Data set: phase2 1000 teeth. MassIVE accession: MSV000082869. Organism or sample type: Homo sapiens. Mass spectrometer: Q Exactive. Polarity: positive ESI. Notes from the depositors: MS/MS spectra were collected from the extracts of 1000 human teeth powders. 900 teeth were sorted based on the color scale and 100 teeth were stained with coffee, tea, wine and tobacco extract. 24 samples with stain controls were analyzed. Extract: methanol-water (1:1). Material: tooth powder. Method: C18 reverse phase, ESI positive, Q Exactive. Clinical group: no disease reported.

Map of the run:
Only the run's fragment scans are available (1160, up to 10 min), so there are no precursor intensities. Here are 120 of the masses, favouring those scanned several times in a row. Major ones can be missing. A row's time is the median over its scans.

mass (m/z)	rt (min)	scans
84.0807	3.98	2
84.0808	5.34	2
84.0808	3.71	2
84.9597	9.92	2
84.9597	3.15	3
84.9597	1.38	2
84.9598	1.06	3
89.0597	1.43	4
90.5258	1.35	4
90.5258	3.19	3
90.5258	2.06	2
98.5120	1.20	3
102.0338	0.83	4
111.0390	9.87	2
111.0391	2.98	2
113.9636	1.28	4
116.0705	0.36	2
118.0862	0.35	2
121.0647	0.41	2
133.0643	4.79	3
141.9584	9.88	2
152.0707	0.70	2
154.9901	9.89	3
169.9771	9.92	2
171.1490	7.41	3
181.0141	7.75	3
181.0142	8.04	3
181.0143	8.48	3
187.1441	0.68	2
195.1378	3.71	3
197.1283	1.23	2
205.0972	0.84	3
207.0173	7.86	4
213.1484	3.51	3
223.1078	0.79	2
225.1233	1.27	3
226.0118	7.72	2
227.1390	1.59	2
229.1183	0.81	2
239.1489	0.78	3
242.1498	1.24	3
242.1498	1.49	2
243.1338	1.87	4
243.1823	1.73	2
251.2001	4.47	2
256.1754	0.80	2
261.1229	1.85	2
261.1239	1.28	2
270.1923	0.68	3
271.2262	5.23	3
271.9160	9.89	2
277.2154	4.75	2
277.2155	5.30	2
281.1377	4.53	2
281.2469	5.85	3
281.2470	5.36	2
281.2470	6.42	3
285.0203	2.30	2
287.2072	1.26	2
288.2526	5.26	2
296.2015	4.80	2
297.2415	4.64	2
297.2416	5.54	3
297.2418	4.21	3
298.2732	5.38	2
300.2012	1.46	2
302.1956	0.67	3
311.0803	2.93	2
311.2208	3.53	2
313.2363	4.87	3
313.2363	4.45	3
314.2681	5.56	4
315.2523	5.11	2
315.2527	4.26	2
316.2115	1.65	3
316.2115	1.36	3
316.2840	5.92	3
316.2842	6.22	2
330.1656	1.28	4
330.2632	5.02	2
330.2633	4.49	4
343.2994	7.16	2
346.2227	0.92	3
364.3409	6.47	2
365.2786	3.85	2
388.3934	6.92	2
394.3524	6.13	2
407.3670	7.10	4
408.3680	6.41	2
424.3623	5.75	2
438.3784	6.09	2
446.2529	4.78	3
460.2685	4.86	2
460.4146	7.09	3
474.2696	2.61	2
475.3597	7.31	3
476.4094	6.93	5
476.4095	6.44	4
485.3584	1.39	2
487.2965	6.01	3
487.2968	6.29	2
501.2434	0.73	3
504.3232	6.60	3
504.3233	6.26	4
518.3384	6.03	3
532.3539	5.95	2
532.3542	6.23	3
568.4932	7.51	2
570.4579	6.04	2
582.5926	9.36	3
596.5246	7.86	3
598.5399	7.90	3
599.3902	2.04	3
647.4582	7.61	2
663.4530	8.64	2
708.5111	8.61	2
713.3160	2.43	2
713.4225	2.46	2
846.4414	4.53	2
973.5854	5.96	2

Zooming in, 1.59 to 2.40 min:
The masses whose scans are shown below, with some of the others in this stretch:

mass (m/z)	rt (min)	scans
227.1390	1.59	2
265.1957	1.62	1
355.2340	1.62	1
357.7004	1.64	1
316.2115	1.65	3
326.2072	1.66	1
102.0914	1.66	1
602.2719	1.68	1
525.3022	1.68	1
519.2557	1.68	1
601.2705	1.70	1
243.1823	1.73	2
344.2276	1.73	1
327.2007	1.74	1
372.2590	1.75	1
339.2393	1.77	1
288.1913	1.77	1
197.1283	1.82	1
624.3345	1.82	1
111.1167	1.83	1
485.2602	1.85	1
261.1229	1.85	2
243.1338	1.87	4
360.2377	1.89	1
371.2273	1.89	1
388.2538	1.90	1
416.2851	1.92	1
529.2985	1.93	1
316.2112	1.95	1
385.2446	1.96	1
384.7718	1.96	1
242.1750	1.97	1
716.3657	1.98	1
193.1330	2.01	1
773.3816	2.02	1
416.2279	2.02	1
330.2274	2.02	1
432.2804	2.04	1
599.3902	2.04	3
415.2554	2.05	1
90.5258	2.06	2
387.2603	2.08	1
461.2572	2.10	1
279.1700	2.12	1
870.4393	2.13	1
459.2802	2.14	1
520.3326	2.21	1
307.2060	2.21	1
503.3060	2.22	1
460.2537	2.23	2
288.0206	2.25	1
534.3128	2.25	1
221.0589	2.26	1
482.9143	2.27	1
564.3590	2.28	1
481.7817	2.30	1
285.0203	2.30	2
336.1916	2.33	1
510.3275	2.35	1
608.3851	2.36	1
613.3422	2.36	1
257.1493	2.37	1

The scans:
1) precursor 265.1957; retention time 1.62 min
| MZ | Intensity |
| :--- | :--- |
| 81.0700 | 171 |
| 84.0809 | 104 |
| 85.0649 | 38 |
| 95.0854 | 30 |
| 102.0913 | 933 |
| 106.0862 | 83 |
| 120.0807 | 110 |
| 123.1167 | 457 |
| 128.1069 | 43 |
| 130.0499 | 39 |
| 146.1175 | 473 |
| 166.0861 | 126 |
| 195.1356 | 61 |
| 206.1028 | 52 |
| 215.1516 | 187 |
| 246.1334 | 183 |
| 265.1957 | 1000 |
Low-mass fragments fit 146.1175 C7H16NO2+, 106.0862 C4H12NO2+, 102.0913 C5H12NO+, 81.0700 C6H9+.

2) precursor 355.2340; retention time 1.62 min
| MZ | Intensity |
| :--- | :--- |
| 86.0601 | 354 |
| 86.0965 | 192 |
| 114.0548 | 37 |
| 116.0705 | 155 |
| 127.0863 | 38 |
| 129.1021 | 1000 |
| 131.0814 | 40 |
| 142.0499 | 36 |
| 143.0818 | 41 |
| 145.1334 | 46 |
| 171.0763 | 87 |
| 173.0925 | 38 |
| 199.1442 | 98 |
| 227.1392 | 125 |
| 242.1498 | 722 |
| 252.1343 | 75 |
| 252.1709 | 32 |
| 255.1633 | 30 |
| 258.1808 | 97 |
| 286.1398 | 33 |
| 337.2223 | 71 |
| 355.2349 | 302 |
Ion C17H31N4O4+, likely [M+H]+ of C17H30N4O4; structure open. (p = 0.84). Class: Carboxylic acids and derivatives.
Assigned peaks: 355.2349 precursor; 337.2223 C17H29N4O3+ loss of H2O; 258.1808 C12H24N3O3+ loss of C5H7NO; 252.1343 C12H18N3O3+; 242.1498 C11H20N3O3+; 227.1392 C11H19N2O3+; 199.1442 C10H19N2O2+; 171.0763 C7H11N2O3+; 145.1334 C7H17N2O+; 143.0818 C6H11N2O2+; 131.0814 C5H11N2O2+; 129.1021 C6H13N2O+; 116.0705 C5H10NO2+; 86.0965 C5H12N+; 86.0601 C4H8NO+

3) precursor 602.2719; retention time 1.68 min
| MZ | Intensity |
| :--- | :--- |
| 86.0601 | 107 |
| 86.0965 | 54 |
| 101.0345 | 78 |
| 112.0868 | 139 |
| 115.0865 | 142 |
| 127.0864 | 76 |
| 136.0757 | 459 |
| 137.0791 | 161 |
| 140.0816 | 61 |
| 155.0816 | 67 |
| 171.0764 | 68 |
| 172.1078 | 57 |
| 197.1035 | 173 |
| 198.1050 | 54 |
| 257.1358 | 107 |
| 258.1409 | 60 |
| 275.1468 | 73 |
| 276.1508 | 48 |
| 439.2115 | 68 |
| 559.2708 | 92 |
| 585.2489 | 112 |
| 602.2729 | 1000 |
Best ion formula, uncertain: C27H37N8O8+. The selected precursor is its M+1 isotope peak. (p = 0.50)

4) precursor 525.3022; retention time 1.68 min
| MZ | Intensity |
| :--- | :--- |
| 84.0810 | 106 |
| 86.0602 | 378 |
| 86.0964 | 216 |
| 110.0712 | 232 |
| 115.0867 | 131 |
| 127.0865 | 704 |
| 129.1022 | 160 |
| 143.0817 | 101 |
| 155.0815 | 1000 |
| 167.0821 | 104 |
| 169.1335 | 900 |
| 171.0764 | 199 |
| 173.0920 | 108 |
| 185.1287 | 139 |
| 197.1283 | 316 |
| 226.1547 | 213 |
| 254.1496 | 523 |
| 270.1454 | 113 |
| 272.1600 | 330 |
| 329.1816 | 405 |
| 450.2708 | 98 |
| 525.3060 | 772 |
Ion C24H41N6O7+, likely [M+H]+ of C24H40N6O7; structure open. (p = 0.87). Class: Polypeptides.
Chance of each structure for C24H40N6O7 [M+H]+: CC(C)C(NC(=O)C1CCCN1)C(=O)NCC(=O)N1CCCC1C(=O)NC(C(=O)NCC(=O)O)C(C)C (in silico): 21%; something else: 79%
Assigned peaks: 525.3060 precursor; 450.2708 C22H36N5O5+ loss of C2H5NO2; 329.1816 C14H25N4O5+; 272.1600 C12H22N3O4+; 270.1454 C12H20N3O4+; 254.1496 C12H20N3O3+; 226.1547 C11H20N3O2+; 197.1283 C10H17N2O2+; 185.1287 C9H17N2O2+; 173.0920 C7H13N2O3+; 171.0764 C7H11N2O3+; 169.1335 C9H17N2O+; 167.0821 C8H11N2O2+; 155.0815 C7H11N2O2+; 143.0817 C6H11N2O2+; 129.1022 C6H13N2O+; 127.0865 C6H11N2O+; 115.0867 C5H11N2O+; 110.0712 C5H8N3+; 86.0964 C5H12N+; 86.0602 C4H8NO+; 84.0810 C5H10N+

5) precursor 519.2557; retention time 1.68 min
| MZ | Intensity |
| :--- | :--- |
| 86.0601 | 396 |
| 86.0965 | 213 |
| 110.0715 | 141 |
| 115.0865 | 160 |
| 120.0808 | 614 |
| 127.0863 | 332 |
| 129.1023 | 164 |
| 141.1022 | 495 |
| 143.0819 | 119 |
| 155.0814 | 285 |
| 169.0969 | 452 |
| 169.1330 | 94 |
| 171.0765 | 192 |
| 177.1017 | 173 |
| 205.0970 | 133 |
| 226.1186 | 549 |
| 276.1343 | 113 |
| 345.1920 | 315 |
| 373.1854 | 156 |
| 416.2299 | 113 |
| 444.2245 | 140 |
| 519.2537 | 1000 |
Ion C24H35N6O7+, likely [M+H]+ of C24H34N6O7; structure open. (p = 0.74).
Chance of each structure for C24H34N6O7 [M+H]+: CC(NC(=O)C1CCCN1)C(=O)NCC(=O)NC(Cc1ccccc1)C(=O)NC(C)C(=O)NCC(=O)O (in silico): 18%; something else: 82%
Assigned peaks: 519.2537 precursor; 444.2245 C22H30N5O5+ loss of C2H5NO2; 416.2299 C21H30N5O4+; 373.1854 C19H25N4O4+; 276.1343 C14H18N3O3+; 226.1186 C10H16N3O3+; 205.0970 C11H13N2O2+; 177.1017 C10H13N2O+; 171.0765 C7H11N2O3+; 169.1330 C9H17N2O+; 169.0969 C8H13N2O2+; 155.0814 C7H11N2O2+; 143.0819 C6H11N2O2+; 141.1022 C7H13N2O+; 129.1023 C6H13N2O+; 127.0863 C6H11N2O+; 120.0808 C8H10N+; 115.0865 C5H11N2O+; 110.0715 C5H8N3+; 86.0965 C5H12N+; 86.0601 C4H8NO+

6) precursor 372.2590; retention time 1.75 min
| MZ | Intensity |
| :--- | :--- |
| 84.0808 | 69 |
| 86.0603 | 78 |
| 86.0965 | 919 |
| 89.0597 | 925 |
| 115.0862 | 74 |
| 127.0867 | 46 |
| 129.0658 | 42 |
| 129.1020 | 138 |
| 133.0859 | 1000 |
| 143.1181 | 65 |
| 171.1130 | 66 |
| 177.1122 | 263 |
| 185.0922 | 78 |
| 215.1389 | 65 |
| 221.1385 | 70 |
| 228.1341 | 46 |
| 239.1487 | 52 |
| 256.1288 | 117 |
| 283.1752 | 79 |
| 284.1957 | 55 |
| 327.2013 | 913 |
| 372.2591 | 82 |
Best ion formula, uncertain: C16H38NO8+. (p = 0.87).
Assigned peaks: 372.2591 precursor; 327.2013 C14H31O8+ loss of C2H7N; 283.1752 C12H27O7+ loss of C4H11NO; 239.1487 C10H23O6+; 177.1122 C8H17O4+; 133.0859 C6H13O3+; 89.0597 C4H9O2+

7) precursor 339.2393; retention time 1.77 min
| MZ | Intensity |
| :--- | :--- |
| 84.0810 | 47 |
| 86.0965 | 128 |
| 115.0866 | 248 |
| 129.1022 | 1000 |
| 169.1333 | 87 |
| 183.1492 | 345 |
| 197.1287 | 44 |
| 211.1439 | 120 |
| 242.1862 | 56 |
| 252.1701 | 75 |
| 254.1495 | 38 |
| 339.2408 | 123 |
Ranked ion formulas (unconfirmed): C17H31N4O3+, score 0.71. Top candidate: [M+H]+ of C17H30N4O3. If C17H31N4O3+: assigned ions: 252.1701 C13H22N3O2+, 242.1862 C12H24N3O2+, 211.1439 C11H19N2O2+, 197.1287 C10H17N2O2+, 183.1492 C10H19N2O+, 169.1333 C9H17N2O+, 129.1022 C6H13N2O+, 115.0866 C5H11N2O+, 86.0965 C5H12N+, 84.0810 C5H10N+.

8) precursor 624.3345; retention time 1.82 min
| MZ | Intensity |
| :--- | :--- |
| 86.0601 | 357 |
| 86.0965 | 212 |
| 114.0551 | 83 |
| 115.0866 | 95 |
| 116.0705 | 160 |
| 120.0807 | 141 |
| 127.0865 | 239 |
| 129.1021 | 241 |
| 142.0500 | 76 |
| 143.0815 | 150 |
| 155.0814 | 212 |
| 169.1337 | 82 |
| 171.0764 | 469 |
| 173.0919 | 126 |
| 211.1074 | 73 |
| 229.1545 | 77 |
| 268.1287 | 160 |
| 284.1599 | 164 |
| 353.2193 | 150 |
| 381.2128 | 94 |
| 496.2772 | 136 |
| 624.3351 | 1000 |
Low-mass fragments fit 173.0919 C7H13N2O3+, 171.0764 C7H11N2O3+, 169.1337 C9H17N2O+, 155.0814 C7H11N2O2+, 143.0815 C6H11N2O2+, 142.0500 C6H8NO3+, 129.1021 C6H13N2O+, 127.0865 C6H11N2O+, 120.0807 C8H10N+, 116.0705 C5H10NO2+, 115.0866 C5H11N2O+, 114.0551 C5H8NO2+, 86.0965 C5H12N+, 86.0601 C4H8NO+. Commonly read as 120.0807 (phenylalanine immonium), 86.0965 (leucine or isoleucine immonium), though other structures fit.

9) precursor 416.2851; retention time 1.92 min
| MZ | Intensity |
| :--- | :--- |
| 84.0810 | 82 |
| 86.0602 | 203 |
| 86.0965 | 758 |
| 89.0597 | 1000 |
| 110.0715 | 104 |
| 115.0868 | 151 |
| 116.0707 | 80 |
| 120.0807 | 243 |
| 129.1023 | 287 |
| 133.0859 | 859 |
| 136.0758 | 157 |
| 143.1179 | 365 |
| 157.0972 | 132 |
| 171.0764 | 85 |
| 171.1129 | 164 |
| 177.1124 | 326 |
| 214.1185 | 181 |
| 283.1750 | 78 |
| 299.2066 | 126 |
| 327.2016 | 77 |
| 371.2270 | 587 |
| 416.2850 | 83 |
Best ion formula, uncertain: C18H42NO9+. This scan alone may not settle the call. (p = 0.82).
Assigned peaks: 416.2850 precursor; 371.2270 C16H35O9+ loss of C2H7N; 327.2016 C14H31O8+ loss of C4H11NO; 283.1750 C12H27O7+; 177.1124 C8H17O4+; 133.0859 C6H13O3+; 89.0597 C4H9O2+

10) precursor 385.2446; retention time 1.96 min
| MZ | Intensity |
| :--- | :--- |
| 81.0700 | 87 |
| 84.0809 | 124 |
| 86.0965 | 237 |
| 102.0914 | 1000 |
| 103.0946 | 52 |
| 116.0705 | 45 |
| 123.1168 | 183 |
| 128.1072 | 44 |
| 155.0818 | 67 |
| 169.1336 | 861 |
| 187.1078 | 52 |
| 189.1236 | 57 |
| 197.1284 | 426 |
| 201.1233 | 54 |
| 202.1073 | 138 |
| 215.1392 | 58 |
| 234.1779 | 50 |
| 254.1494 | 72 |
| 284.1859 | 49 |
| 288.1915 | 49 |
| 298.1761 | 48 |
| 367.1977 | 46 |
Ion C18H33N4O5+, likely [M+H]+ of C18H32N4O5; structure open. (p = 0.87). Class: Polypeptides. This scan alone may not settle the call.
Assigned peaks: 298.1761 C14H24N3O4+ loss of C4H9NO; 288.1915 C13H26N3O4+ loss of C5H7NO; 284.1859 C15H26NO4+; 254.1494 C12H20N3O3+; 215.1392 C10H19N2O3+; 202.1073 C9H16NO4+; 201.1233 C9H17N2O3+; 197.1284 C10H17N2O2+; 189.1236 C8H17N2O3+; 187.1078 C8H15N2O3+; 169.1336 C9H17N2O+; 155.0818 C7H11N2O2+; 128.1072 C7H14NO+; 123.1168 C9H15+; 116.0705 C5H10NO2+; 102.0914 C5H12NO+; 86.0965 C5H12N+; 84.0809 C5H10N+; 81.0700 C6H9+

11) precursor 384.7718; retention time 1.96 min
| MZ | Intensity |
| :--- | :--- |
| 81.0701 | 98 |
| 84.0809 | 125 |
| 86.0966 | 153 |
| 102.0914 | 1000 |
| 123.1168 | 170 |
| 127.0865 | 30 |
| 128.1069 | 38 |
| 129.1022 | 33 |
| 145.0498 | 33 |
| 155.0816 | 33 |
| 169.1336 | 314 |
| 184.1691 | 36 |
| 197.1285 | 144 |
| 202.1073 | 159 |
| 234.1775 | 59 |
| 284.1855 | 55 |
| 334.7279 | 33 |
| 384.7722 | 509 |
Low-mass fragments fit 169.1336 C9H17N2O+, 123.1168 C9H15+, 102.0914 C5H12NO+, 86.0966 C5H12N+, 84.0809 C5H10N+, 81.0701 C6H9+. Commonly read as 86.0966 (leucine or isoleucine immonium), though other structures fit.

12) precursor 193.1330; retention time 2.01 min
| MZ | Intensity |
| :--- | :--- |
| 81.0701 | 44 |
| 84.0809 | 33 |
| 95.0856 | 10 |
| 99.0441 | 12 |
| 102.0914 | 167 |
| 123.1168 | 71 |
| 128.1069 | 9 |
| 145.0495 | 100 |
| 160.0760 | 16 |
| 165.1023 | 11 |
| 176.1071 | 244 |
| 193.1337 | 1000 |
Best ion formula, uncertain: C11H17N2O+. (p = 0.87).
Assigned peaks: 193.1337 precursor; 176.1071 C11H14NO+ loss of NH3; 165.1023 C9H13N2O+ loss of C2H4; 123.1168 C9H15+ loss of C2H2N2O; 102.0914 C5H12NO+ loss of C6H5N; 84.0809 C5H10N+; 81.0701 C6H9+

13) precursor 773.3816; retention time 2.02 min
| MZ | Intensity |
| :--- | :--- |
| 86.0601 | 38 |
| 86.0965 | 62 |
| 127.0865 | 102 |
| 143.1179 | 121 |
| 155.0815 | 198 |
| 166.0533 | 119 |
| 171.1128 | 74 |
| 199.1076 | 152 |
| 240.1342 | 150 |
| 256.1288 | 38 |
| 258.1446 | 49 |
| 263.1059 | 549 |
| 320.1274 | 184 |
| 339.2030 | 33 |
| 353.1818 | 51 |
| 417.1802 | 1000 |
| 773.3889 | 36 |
Low-mass fragments fit 171.1128 C8H15N2O2+, 155.0815 C7H11N2O2+, 143.1179 C7H15N2O+, 127.0865 C6H11N2O+, 86.0965 C5H12N+.

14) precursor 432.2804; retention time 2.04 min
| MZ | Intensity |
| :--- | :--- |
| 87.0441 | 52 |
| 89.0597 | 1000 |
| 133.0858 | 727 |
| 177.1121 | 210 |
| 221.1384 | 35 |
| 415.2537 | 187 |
Likely Nonaethylene glycol, OCCOCCOCCOCCOCCOCCOCCOCCOCCO (C18H38O10, [M+NH4]+). (p = 0.88).
Chance of each structure for C18H38O10 [M+NH4]+: Nonaethylene glycol, OCCOCCOCCOCCOCCOCCOCCOCCOCCO: 88%; something else: 12%
Assigned peaks: 415.2537 C18H39O10+ loss of NH3; 177.1121 C8H17O4+ from *CCOCCOCCOCCO; 133.0858 C6H13O3+ from *CCOCCOCCO; 89.0597 C4H9O2+ from *CCOCCO; 87.0441 C4H7O2+

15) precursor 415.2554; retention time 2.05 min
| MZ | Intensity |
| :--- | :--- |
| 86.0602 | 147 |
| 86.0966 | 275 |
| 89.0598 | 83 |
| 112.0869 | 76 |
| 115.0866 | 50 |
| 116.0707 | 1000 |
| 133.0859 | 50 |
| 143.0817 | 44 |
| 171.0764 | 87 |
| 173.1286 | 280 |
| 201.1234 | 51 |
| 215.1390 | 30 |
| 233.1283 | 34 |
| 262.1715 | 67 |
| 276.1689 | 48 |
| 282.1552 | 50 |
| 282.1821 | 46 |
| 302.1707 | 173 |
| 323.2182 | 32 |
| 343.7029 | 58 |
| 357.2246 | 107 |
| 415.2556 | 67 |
Comes out with scan 14, and the two masses fit one molecule, C18H38O10, as [M+NH4]+ there and [M+H]+ here. Without that clue: Ion C19H35N4O6+, likely [M+H]+ of C19H34N4O6; structure open. (p = 0.74).
Assigned peaks: 415.2556 precursor; 357.2246 C17H31N3O5+•; 302.1707 C13H24N3O5+; 201.1234 C9H17N2O3+; 173.1286 C8H17N2O2+; 171.0764 C7H11N2O3+; 143.0817 C6H11N2O2+; 133.0859 C6H13O3+; 116.0707 C5H10NO2+; 115.0866 C5H11N2O+; 112.0869 C5H10N3+; 89.0598 C4H9O2+; 86.0966 C5H12N+; 86.0602 C4H8NO+

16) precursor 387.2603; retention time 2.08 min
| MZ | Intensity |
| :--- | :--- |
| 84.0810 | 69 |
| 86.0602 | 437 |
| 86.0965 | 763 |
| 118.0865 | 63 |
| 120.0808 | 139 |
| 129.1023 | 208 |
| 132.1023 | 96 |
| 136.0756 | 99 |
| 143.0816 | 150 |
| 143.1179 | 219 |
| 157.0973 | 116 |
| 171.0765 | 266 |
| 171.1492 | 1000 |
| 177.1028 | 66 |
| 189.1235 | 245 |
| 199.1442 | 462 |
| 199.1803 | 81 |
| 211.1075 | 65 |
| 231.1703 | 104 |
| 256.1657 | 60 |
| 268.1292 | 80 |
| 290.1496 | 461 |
Ion C18H35N4O5+, likely [M+H]+ of C18H34N4O5; structure open. (p = 0.81).
Assigned peaks: 256.1657 C12H22N3O3+; 231.1703 C11H23N2O3+; 211.1075 C10H15N2O3+; 199.1803 C11H23N2O+; 199.1442 C10H19N2O2+; 189.1235 C8H17N2O3+; 177.1028 C10H13N2O+; 171.1492 C9H19N2O+; 171.0765 C7H11N2O3+; 157.0973 C7H13N2O2+; 143.1179 C7H15N2O+; 143.0816 C6H11N2O2+; 136.0756 C8H10NO+; 132.1023 C6H14NO2+; 129.1023 C6H13N2O+; 120.0808 C8H10N+; 118.0865 C5H12NO2+; 86.0965 C5H12N+; 86.0602 C4H8NO+; 84.0810 C5H10N+

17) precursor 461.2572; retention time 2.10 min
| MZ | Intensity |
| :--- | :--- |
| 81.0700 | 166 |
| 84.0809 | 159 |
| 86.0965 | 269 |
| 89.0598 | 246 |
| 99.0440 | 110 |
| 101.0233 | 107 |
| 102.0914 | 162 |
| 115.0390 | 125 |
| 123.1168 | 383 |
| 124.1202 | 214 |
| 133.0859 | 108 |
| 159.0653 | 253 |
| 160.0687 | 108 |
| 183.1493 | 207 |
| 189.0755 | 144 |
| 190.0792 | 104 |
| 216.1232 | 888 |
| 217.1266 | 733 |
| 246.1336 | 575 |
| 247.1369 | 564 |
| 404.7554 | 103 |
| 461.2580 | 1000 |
Ion C22H38NO9+, likely [M+H]+ of C22H37NO9; structure open. The selected precursor is its M+1 isotope peak. (p = 0.78)

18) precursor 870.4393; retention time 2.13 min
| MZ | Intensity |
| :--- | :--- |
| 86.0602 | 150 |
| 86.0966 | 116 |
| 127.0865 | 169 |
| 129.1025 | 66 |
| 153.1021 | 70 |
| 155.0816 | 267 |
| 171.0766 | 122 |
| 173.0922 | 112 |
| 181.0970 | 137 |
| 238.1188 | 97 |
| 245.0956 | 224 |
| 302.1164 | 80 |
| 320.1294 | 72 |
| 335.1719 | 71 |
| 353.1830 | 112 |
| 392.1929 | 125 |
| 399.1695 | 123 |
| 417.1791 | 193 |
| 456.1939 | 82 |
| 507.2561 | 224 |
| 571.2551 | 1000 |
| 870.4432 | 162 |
Low-mass fragments fit 173.0922 C7H13N2O3+, 171.0766 C7H11N2O3+, 155.0816 C7H11N2O2+, 153.1021 C8H13N2O+, 129.1025 C6H13N2O+, 127.0865 C6H11N2O+, 86.0966 C5H12N+, 86.0602 C4H8NO+.

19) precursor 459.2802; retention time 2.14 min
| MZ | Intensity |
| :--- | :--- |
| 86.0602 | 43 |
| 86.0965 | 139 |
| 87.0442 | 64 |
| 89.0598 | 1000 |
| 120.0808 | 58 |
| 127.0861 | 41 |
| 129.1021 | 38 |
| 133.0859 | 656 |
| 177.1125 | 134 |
Low-mass fragments fit 133.0859 C6H13O3+, 120.0808 C8H10N+, 89.0598 C4H9O2+, 87.0442 C4H7O2+, 86.0965 C5H12N+. Commonly read as 133.0859 (polyethylene glycol unit), 89.0598 (polyethylene glycol unit), though other structures fit. Ranked ion formulas (unconfirmed): C21H39N4O7+, score 0.16.

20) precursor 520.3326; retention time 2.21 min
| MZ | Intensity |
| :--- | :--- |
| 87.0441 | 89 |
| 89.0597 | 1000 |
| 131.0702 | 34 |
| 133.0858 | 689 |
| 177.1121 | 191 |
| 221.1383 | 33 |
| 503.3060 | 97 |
[M+NH4]+ of undecaethylene glycol (C22H46O12); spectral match. OCCOCCOCCOCCOCCOCCOCCOCCOCCOCCOCCO A positional isomer or stereoisomer could give the same spectrum.
Assigned peaks: 503.3060 C22H47O12+ loss of NH3; 221.1383 C10H21O5+ from *CCOCCOCCOCCOCCO; 177.1121 C8H17O4+ from *CCOCCOCCOCCO; 133.0858 C6H13O3+ from *CCOCCOCCO; 131.0702 C6H11O3+; 89.0597 C4H9O2+ from *CCOCCO; 87.0441 C4H7O2+

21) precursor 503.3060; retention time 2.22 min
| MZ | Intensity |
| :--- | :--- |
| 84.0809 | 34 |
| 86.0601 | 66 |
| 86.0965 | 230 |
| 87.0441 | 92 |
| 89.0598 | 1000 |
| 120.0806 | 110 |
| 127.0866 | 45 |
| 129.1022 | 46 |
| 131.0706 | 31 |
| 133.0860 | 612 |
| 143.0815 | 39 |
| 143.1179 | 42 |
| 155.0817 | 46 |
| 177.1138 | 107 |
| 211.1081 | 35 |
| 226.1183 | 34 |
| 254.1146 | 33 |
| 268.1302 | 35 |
Elutes with scan 20, and together they fit one molecule, C22H46O12, as [M+NH4]+ there and [M+H]+ here. Going by this scan only: Low-mass fragments fit 133.0860 C6H13O3+, 120.0806 C8H10N+, 89.0598 C4H9O2+, 87.0441 C4H7O2+, 86.0965 C5H12N+, 86.0601 C4H8NO+. Commonly read as 133.0860 (polyethylene glycol unit), 89.0598 (polyethylene glycol unit), 86.0965 (leucine or isoleucine immonium), though other structures fit. Ranked ion formulas (unconfirmed): C23H43N4O8+, score 0.16.

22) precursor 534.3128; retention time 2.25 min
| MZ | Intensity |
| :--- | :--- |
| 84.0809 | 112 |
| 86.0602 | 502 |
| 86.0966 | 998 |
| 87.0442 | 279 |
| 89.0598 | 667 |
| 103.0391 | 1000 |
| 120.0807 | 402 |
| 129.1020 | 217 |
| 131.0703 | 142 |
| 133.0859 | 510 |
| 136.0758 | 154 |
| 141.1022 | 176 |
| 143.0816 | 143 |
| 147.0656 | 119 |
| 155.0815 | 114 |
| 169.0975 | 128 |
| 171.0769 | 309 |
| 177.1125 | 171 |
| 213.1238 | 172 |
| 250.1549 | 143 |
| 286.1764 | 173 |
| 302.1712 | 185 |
Best ion formula, uncertain: C22H48NO13+. (p = 0.54).
Assigned peaks: 177.1125 C8H17O4+; 147.0656 C6H11O4+; 133.0859 C6H13O3+; 131.0703 C6H11O3+; 103.0391 C4H7O3+; 89.0598 C4H9O2+; 87.0442 C4H7O2+

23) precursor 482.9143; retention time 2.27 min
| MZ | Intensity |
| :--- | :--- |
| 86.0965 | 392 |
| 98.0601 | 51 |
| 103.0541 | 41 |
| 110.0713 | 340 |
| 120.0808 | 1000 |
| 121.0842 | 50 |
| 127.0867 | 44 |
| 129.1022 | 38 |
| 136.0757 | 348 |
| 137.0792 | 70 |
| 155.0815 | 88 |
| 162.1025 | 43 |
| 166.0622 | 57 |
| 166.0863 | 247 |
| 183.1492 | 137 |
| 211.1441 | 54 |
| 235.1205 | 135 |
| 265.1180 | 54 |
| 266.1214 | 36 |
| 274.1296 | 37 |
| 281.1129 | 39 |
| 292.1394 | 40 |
Low-mass fragments fit 155.0815 C7H11N2O2+, 136.0757 C8H10NO+, 120.0808 C8H10N+, 110.0713 C5H8N3+, 98.0601 C5H8NO+, 86.0965 C5H12N+. Commonly read as 136.0757 (tyrosine immonium), 120.0808 (phenylalanine immonium), 110.0713 (histidine immonium), though other structures fit.

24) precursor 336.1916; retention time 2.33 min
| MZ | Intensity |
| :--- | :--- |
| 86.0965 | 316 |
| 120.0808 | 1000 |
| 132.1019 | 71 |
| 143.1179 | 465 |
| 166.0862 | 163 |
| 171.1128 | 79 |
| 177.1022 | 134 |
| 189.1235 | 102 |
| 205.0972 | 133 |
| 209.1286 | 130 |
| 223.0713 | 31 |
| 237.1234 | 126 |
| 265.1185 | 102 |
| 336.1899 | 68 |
Tentatively Gly-Leu-Phe, CC(C)CC(NC(=O)CN)C(=O)NC(Cc1ccccc1)C(=O)O or a related isomer (C17H25N3O4, [M+H]+). (p = 0.51).
Chance of each structure for C17H25N3O4 [M+H]+: Gly-Leu-Phe, CC(C)CC(NC(=O)CN)C(=O)NC(Cc1ccccc1)C(=O)O: 29%; Gly-Phe-Leu, CC(C)CC(NC(=O)C(Cc1ccccc1)NC(=O)CN)C(=O)O: 5%; Gly-Phe-Ile, CCC(C)C(NC(=O)C(Cc1ccccc1)NC(=O)CN)C(=O)O: 5%; Gly-Ile-Phe, CCC(C)C(NC(=O)CN)C(=O)NC(Cc1ccccc1)C(=O)O: 5%; something else: 56%
Assigned peaks: 336.1899 precursor; 265.1185 C13H17N2O4+ loss of C4H9N; 237.1234 C12H17N2O3+ loss of C5H9NO; 209.1286 C11H17N2O2+; 205.0972 C11H13N2O2+; 189.1235 C8H17N2O3+; 177.1022 C10H13N2O+; 171.1128 C8H15N2O2+; 166.0862 C9H12NO2+; 143.1179 C7H15N2O+; 132.1019 C6H14NO2+; 120.0808 C8H10N+; 86.0965 C5H12N+

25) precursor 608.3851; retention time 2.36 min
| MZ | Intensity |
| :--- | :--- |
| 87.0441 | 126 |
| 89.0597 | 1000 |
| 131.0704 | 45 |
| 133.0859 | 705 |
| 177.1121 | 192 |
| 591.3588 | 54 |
[M+NH4]+ of C26H54O14. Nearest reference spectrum HO-PEG13-OH, OCCOCCOCCOCCOCCOCCOCCOCCOCCOCCOCCOCCOCCO; the fit is partial, so an isomer is as likely.
Assigned peaks: 177.1121 C8H17O4+; 133.0859 C6H13O3+; 89.0597 C4H9O2+; 87.0441 C4H7O2+

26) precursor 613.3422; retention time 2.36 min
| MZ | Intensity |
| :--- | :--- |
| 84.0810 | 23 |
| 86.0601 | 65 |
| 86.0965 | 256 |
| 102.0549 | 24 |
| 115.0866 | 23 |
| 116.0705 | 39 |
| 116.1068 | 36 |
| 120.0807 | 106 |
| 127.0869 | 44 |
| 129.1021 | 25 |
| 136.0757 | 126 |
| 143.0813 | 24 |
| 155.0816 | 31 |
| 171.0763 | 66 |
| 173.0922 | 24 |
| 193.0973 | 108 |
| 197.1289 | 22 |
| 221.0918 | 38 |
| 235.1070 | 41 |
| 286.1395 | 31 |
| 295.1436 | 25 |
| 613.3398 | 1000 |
Appears at about the same time as scan 25, and together they fit one molecule, C26H54O14, as [M+NH4]+ there and [M+Na]+ here. From this scan alone: Low-mass fragments fit 173.0922 C7H13N2O3+, 171.0763 C7H11N2O3+, 155.0816 C7H11N2O2+, 143.0813 C6H11N2O2+, 136.0757 C8H10NO+, 129.1021 C6H13N2O+, 127.0869 C6H11N2O+, 120.0807 C8H10N+, 116.1068 C6H14NO+, 116.0705 C5H10NO2+, 115.0866 C5H11N2O+, 102.0549 C4H8NO2+, 86.0965 C5H12N+, 86.0601 C4H8NO+, 84.0810 C5H10N+. Commonly read as 136.0757 (tyrosine immonium), 120.0807 (phenylalanine immonium), 86.0965 (leucine or isoleucine immonium), though other structures fit.

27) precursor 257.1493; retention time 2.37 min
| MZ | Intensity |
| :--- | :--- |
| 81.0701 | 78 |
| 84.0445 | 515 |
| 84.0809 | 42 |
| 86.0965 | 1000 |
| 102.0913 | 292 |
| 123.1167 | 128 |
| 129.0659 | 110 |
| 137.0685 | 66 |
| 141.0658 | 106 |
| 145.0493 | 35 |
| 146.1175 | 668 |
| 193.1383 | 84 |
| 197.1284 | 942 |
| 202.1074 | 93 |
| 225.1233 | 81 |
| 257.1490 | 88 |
Ion C12H21N2O4+, likely [M+H]+ of C12H20N2O4; structure open. (p = 0.72).
Chance of each structure for C12H20N2O4 [M+H]+: Pyroglutamylleucine methyl ester, COC(=O)C(CC(C)C)NC(=O)C1CCC(=O)N1: 18%; something else: 82%
Assigned peaks: 257.1490 precursor; 225.1233 C11H17N2O3+ loss of CH4O; 202.1074 C9H16NO4+ loss of C3H5N; 197.1284 C10H17N2O2+ loss of C2H4O2; 146.1175 C7H16NO2+; 141.0658 C6H9N2O2+; 129.0659 C5H9N2O2+; 123.1167 C9H15+; 102.0913 C5H12NO+; 86.0965 C5H12N+; 84.0809 C5H10N+; 84.0445 C4H6NO+; 81.0701 C6H9+

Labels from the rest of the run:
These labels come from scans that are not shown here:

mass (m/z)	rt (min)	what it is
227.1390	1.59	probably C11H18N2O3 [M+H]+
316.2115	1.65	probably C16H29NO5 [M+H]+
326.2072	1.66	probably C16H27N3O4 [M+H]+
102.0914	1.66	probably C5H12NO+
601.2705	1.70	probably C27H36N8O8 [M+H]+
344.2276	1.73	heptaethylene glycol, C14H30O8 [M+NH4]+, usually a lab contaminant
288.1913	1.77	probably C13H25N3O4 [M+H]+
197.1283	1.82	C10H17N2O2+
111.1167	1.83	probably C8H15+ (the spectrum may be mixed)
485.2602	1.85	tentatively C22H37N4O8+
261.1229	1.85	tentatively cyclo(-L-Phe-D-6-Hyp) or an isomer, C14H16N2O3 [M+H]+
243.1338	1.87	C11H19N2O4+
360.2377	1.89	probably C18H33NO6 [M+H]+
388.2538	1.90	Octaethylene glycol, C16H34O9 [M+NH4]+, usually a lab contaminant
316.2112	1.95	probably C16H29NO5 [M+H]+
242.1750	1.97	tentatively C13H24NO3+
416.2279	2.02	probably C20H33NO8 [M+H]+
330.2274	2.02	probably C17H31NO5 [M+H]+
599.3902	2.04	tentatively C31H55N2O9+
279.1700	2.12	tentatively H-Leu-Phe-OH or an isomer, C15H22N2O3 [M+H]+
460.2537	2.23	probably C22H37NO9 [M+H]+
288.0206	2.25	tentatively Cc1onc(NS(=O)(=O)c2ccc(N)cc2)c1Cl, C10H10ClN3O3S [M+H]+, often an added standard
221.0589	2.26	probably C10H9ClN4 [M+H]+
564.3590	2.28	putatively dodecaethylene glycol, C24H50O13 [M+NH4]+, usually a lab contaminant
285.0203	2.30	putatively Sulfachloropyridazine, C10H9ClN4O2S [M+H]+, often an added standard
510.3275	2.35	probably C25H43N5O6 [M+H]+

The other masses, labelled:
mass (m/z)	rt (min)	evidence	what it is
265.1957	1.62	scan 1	no label
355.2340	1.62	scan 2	probably C17H30N4O4 [M+H]+
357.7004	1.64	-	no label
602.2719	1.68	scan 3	perhaps an isotope peak of C27H37N8O8+
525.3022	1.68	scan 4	probably C24H40N6O7 [M+H]+
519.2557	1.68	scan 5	probably C24H34N6O7 [M+H]+
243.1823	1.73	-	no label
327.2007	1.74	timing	probably [M+H]+ of the molecule that gives 344.2276 (heptaethylene glycol), usually a lab contaminant
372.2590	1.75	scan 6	tentatively C16H38NO8+
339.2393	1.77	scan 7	no label
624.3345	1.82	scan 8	no label
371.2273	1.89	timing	probably [M+H]+ of the molecule that gives 388.2538 (Octaethylene glycol), usually a lab contaminant
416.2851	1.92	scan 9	tentatively C18H42NO9+
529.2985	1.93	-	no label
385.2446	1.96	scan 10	probably C18H32N4O5 [M+H]+
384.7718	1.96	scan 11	no label
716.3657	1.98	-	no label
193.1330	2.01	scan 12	tentatively C11H17N2O+
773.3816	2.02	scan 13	no label
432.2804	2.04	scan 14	likely Nonaethylene glycol, C18H38O10 [M+NH4]+, usually a lab contaminant
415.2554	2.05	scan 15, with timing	probably C19H34N4O6 [M+H]+, though it may just be [M+H]+ of the molecule that gives 432.2804 (likely Nonaethylene glycol), usually a lab contaminant
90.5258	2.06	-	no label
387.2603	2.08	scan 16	probably C18H34N4O5 [M+H]+
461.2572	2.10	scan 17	perhaps an isotope peak of C22H38NO9+
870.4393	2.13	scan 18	no label
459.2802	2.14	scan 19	no label
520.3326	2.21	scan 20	putatively undecaethylene glycol, C22H46O12 [M+NH4]+, usually a lab contaminant
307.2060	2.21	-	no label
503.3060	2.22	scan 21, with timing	probably [M+H]+ of the molecule that gives 520.3326 (putatively undecaethylene glycol), usually a lab contaminant
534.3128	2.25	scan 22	tentatively C22H48NO13+
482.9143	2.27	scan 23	no label
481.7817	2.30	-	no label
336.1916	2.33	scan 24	tentatively Gly-Leu-Phe or an isomer, C17H25N3O4 [M+H]+
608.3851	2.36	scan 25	tentatively HO-PEG13-OH or an isomer, C26H54O14 [M+NH4]+, usually a lab contaminant
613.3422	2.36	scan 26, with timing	probably [M+Na]+ of the molecule that gives 608.3851 (tentatively HO-PEG13-OH or an isomer), usually a lab contaminant
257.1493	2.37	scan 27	probably C12H20N2O4 [M+H]+

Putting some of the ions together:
- At 1.73 min, 2 masses probably come from one molecule, heptaethylene glycol (C14H30O8), usually a lab contaminant: 344.2276 [M+NH4]+ and 327.2007 [M+H]+.
- At 1.90 min, 2 masses probably come from one molecule, Octaethylene glycol (C16H34O9), usually a lab contaminant: 388.2538 [M+NH4]+ and 371.2273 [M+H]+.
- At 2.21 min, 2 masses probably come from one molecule, putatively undecaethylene glycol (C22H46O12), usually a lab contaminant: 520.3326 [M+NH4]+ and 503.3060 [M+H]+.
- At 2.36 min, 2 masses probably come from one molecule, tentatively HO-PEG13-OH or an isomer (C26H54O14), usually a lab contaminant: 608.3851 [M+NH4]+ and 613.3422 [M+Na]+.